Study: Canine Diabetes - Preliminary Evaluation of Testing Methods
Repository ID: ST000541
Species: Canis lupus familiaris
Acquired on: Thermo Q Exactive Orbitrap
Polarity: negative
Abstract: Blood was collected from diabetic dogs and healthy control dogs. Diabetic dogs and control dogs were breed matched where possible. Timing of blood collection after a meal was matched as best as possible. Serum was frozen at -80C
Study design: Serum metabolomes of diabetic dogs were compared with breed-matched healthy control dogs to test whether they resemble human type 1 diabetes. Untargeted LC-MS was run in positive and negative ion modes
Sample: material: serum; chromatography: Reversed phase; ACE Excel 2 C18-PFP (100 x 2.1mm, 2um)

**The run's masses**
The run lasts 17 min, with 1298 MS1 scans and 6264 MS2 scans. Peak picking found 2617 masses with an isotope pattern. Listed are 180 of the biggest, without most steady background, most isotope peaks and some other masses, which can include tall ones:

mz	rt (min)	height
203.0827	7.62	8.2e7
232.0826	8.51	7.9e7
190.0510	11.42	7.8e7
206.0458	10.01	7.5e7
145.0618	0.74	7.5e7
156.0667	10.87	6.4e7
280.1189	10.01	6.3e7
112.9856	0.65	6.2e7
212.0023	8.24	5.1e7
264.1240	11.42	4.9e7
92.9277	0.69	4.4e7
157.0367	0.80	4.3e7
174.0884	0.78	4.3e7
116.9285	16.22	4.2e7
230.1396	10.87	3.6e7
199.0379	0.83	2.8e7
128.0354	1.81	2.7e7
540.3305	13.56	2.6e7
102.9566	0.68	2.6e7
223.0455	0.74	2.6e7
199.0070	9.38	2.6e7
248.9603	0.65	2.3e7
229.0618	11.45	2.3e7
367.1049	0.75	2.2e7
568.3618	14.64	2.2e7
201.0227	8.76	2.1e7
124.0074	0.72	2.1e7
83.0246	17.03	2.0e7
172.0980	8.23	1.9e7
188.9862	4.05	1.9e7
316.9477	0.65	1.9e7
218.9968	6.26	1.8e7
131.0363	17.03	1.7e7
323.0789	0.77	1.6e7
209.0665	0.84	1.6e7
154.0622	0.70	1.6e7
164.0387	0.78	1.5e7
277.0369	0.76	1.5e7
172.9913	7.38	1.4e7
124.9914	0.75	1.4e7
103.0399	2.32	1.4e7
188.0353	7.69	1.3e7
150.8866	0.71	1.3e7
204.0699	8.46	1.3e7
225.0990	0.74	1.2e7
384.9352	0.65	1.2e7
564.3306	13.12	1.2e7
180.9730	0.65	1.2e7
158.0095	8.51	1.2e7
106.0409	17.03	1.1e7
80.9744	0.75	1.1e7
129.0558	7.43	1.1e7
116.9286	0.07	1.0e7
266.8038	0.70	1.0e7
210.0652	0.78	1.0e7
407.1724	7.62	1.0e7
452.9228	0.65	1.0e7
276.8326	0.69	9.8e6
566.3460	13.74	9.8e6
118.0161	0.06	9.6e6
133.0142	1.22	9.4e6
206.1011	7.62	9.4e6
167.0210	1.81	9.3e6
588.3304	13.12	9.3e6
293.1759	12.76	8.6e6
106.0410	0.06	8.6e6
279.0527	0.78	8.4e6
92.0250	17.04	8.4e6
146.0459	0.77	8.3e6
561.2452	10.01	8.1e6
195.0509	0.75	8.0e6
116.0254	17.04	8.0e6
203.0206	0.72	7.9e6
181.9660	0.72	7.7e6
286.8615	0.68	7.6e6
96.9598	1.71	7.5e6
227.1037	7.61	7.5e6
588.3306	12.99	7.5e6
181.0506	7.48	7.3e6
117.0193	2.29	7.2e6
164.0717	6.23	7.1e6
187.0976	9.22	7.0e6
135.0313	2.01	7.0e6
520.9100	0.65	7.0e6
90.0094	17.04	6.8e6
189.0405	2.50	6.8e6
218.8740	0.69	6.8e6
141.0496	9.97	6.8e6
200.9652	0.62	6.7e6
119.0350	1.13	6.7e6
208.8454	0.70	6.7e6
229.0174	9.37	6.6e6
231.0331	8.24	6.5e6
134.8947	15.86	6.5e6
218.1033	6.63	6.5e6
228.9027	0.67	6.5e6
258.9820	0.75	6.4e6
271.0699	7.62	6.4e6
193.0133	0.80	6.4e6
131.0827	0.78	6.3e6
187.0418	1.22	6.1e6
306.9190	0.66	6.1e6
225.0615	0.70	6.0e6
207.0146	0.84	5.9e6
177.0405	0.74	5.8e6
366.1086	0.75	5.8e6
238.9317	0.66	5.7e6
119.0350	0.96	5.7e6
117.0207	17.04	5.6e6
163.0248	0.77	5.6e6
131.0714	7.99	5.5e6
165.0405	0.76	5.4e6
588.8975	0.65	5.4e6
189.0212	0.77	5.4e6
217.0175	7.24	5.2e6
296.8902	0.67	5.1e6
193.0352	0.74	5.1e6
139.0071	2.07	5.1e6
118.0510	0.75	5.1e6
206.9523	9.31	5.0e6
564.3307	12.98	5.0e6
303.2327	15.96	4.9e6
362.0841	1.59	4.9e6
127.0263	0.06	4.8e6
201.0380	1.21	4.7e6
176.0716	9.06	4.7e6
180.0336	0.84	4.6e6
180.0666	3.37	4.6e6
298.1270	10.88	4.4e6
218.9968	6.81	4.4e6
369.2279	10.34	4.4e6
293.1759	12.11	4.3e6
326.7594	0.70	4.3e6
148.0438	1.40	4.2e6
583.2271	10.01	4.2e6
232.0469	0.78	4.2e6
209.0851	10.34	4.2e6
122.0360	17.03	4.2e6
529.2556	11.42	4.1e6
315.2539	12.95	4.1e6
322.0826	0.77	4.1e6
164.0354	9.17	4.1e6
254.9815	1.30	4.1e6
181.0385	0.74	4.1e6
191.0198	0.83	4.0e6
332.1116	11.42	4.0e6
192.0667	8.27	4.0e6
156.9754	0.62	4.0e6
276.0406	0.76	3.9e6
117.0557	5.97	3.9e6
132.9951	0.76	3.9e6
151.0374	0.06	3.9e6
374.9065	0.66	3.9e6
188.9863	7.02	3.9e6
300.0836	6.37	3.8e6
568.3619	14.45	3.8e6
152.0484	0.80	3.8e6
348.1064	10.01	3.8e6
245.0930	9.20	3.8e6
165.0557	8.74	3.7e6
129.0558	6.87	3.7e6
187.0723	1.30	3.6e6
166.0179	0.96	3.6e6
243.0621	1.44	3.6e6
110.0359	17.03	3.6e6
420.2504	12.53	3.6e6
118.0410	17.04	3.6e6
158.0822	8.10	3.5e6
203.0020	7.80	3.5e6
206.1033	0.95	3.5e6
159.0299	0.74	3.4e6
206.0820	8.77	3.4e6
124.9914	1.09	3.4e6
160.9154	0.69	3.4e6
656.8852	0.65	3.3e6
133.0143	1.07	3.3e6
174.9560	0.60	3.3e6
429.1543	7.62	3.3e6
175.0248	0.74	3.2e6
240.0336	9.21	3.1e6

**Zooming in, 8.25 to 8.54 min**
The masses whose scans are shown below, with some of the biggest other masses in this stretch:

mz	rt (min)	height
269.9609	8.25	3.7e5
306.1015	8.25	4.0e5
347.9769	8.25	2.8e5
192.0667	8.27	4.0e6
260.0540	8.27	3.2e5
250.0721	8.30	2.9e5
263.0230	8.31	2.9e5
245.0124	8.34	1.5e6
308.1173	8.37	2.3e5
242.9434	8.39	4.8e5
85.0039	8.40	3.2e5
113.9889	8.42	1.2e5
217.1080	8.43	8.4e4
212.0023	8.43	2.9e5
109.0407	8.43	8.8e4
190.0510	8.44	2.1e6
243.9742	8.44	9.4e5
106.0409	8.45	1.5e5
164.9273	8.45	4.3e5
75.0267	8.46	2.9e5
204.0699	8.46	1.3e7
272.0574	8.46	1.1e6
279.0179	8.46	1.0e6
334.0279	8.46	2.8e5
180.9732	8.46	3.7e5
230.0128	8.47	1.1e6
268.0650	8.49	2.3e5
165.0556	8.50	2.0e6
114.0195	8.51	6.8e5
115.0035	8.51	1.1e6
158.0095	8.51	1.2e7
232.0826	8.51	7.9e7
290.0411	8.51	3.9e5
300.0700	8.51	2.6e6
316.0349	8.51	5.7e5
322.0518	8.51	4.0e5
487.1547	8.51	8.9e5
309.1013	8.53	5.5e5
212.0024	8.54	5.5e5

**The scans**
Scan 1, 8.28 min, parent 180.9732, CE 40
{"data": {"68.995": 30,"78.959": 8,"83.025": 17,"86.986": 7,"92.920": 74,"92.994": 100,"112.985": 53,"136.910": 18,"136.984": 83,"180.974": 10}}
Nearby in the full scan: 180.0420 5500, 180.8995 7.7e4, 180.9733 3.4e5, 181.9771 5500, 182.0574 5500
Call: Reads as inorganic or metal-containing ion.

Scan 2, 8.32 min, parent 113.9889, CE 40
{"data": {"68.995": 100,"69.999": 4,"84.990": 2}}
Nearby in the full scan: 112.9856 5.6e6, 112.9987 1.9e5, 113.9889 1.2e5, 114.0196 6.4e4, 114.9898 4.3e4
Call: [M-H]- of C2HF3O2, probably Trifluoroacetic acid, O=C(O)C(F)(F)F. Class: Carboxylic acids and derivatives. What was isolated is the M+1 isotope of that ion.

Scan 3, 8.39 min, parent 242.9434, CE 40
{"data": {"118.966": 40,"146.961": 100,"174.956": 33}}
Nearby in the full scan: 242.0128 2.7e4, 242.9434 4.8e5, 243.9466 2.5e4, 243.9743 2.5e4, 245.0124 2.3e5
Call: Reads as inorganic or metal-containing ion.

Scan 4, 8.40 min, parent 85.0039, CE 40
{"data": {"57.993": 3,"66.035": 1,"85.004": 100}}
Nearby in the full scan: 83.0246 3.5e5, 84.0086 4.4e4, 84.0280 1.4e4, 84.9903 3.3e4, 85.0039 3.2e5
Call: C2HN2O2-; most likely C2H2N2O2 as [M-H]-. No structure assigned.
Fragment ions:
57.993 CNO2- (loss of HCN)
85.004 precursor
Ranked candidates for C2H2N2O2 [M-H]-:
1-cyano-N-hydroxyformamide, N#CC(=O)NO 0.06
1,2,4-oxadiazol-3-one, O=c1nco[nH]1 0.04
1,2,5-oxadiazol-3-one, Oc1cnon1 (in silico) 0.03
not listed 0.87

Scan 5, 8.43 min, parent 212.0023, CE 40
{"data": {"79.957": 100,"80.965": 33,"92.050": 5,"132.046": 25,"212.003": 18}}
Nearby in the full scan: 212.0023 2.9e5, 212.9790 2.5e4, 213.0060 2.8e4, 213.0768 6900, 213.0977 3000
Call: Tentatively Indoxyl sulfate, O=S(=O)(O)Oc1c[nH]c2ccccc12 (C8H7NO4S, [M-H]-). Class: Organic sulfuric acids and derivatives.
Fragment ions:
80.965 HO3S-
92.050 C6H6N-
132.046 C8H6NO- (loss of SO3)
212.003 precursor
Ranked candidates for C8H7NO4S [M-H]-:
Indoxyl sulfate, O=S(=O)(O)Oc1c[nH]c2ccccc12 0.64
O=S(=O)(O)Oc1ccc2[nH]ccc2c1 (in silico) 0.03
not listed 0.33

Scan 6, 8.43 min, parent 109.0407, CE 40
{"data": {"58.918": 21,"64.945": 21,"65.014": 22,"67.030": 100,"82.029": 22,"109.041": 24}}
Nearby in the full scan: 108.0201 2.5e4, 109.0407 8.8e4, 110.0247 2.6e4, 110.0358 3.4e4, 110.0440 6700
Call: C5H5N2O-; most likely C5H6N2O as [M-H]-. No structure assigned.
Fragment ions:
65.014 C3HN2- (loss of C2H4O)
67.030 C3H3N2- (loss of C2H2O)
82.029 C4H4NO- (loss of HCN)
109.041 precursor
Ranked candidates for C5H6N2O [M-H]-:
N-[(Z)-2-cyanoethenyl]acetamide, CC(=O)NC=CC#N 0.43
N-(1-cyanoethenyl)acetamide, C=C(C#N)NC(C)=O 0.08
not listed 0.49

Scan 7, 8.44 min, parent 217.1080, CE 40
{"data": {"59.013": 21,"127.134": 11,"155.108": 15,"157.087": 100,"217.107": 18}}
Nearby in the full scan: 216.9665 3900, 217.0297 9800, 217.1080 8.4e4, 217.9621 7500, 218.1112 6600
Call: Composition C10H17O5-; not identified further.
Fragment ions:
59.013 C2H3O2-
155.108 C9H15O2- (loss of CH2O3)
157.087 C8H13O3- (loss of C2H4O2)
217.107 precursor

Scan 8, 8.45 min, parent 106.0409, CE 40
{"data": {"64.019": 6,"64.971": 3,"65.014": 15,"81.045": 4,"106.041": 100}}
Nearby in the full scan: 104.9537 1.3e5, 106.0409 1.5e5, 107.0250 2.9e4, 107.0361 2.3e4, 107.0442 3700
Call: C5H4N3-; most likely C5H5N3 as [M-H]-. No structure assigned.
Fragment ions:
64.019 C4H2N- (loss of CH2N2)
65.014 C3HN2- (loss of C2H3N)
106.041 precursor

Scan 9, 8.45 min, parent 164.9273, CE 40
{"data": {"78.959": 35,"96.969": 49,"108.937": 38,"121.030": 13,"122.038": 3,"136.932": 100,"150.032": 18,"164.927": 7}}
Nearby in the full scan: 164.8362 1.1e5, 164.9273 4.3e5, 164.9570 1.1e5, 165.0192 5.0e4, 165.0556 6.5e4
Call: Reads as inorganic or metal-containing ion.

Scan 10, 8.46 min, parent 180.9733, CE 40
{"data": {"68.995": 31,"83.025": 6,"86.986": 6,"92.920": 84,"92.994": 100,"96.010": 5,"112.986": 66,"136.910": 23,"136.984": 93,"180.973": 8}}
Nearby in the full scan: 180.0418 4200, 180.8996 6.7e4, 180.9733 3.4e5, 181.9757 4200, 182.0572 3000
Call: Reads as inorganic or metal-containing ion.

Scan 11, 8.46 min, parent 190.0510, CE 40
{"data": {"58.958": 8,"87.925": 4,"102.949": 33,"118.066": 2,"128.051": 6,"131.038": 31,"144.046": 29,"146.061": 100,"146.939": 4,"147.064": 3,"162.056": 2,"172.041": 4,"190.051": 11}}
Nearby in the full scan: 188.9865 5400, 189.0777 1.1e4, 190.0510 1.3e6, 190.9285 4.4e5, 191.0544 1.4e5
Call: Composition C10H8NO3-; not identified further. Class: Indoles and derivatives.
Fragment ions:
128.051 C9H6N- (loss of CH2O3)
131.038 C8H5NO-•
144.046 C9H6NO- (loss of CH2O2)
146.061 C9H8NO- (loss of CO2)
190.051 precursor

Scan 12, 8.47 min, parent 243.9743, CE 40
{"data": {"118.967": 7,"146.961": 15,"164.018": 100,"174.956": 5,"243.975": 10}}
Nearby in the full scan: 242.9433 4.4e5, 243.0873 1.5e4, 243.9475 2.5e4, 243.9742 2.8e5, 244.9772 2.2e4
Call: C8H6NO4S2-; most likely C8H7NO4S2 as [M-H]-. No structure assigned. Class: Organic sulfuric acids and derivatives.
Fragment ions:
164.018 C8H6NOS- (loss of SO3)
243.975 precursor

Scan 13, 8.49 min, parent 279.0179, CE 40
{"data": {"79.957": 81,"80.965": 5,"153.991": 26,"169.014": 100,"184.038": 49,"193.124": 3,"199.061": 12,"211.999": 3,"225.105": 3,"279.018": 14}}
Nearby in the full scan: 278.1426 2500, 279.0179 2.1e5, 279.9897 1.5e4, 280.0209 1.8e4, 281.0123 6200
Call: C9H11O8S-; most likely C9H12O8S as [M-H]-. No structure assigned. Class: Organic sulfuric acids and derivatives.
Fragment ions:
80.965 HO3S-
169.014 C7H5O5-
184.038 C8H8O5-•
199.061 C9H11O5- (loss of SO3)
279.018 precursor

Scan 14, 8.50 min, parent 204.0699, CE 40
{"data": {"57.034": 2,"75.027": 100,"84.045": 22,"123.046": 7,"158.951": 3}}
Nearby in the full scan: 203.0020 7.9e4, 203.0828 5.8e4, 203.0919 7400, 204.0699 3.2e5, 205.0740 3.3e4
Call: Composition C8H14NO3S-; not identified further. Class: Carboxylic acids and derivatives.
Fragment ions:
75.027 C3H7S-
84.045 C4H6NO-
123.046 C7H7O2-

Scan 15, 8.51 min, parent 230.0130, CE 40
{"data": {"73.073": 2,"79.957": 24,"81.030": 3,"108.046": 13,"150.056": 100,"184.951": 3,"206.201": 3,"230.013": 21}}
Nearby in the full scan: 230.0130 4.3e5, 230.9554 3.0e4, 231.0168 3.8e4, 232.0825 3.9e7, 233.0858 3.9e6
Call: C8H8NO5S-; most likely C8H9NO5S as [M-H]-. No structure assigned.
Fragment ions:
108.046 C6H6NO-
150.056 C8H8NO2- (loss of SO3)
230.013 precursor
Ranked candidates for C8H9NO5S [M-H]-:
Paracetamol sulfate, CC(=O)Nc1ccc(OS(=O)(=O)O)cc1 0.16
not listed 0.84

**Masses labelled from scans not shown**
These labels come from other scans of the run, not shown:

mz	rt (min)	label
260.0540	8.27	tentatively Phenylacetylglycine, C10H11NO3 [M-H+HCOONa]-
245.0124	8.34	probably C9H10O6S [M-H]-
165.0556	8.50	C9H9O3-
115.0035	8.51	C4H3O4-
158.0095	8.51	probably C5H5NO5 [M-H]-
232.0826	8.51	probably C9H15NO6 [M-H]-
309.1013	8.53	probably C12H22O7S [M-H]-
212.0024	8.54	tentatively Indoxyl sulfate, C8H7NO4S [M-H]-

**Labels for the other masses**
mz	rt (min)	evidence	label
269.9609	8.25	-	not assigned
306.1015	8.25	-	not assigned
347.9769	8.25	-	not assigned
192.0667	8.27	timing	probably [M-H]- of the molecule that gives 260.0540 (tentatively Phenylacetylglycine)
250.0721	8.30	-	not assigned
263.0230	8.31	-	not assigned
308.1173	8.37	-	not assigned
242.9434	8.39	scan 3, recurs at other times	probably an inorganic or metal-containing ion (perhaps background, or a peak's tail)
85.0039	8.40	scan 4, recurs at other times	probably C2H2N2O2 [M-H]- (perhaps background, or a peak's tail)
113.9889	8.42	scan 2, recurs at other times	perhaps an isotope peak of C2F3O2- (perhaps background, or a peak's tail)
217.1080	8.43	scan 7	C10H17O5-
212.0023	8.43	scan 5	tentatively Indoxyl sulfate, C8H7NO4S [M-H]-
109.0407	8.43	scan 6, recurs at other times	probably C5H6N2O [M-H]- (perhaps background, or a peak's tail)
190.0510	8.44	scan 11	C10H8NO3-
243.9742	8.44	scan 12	probably C8H7NO4S2 [M-H]-
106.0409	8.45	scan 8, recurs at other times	probably C5H5N3 [M-H]- (perhaps background, or a peak's tail)
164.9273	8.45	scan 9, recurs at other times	probably an inorganic or metal-containing ion (perhaps background, or a peak's tail)
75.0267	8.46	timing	probably an in-source fragment of the molecule that gives 204.0699 (C8H14NO3S-)
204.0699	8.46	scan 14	C8H14NO3S-
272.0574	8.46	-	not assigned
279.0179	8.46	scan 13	probably C9H12O8S [M-H]-
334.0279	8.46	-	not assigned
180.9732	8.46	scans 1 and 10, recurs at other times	probably an inorganic or metal-containing ion (perhaps background, or a peak's tail)
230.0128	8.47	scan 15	probably C8H9NO5S [M-H]-
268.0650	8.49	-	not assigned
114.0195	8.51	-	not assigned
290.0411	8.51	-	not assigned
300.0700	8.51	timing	probably [M-H+HCOONa]- of the molecule that gives 232.0826 (C9H15NO6)
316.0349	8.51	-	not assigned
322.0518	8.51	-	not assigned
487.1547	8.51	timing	probably [2M+Na-2H]- of the molecule that gives 232.0826 (C9H15NO6)

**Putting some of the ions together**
- At 8.27 min, 2 masses probably come from one molecule, tentatively Phenylacetylglycine (C10H11NO3): 260.0540 [M-H+HCOONa]- and 192.0667 [M-H]-.
- At 8.51 min, 3 masses probably come from one molecule, C9H15NO6: 232.0826 [M-H]-, 300.0700 [M-H+HCOONa]- and 487.1547 [2M+Na-2H]-.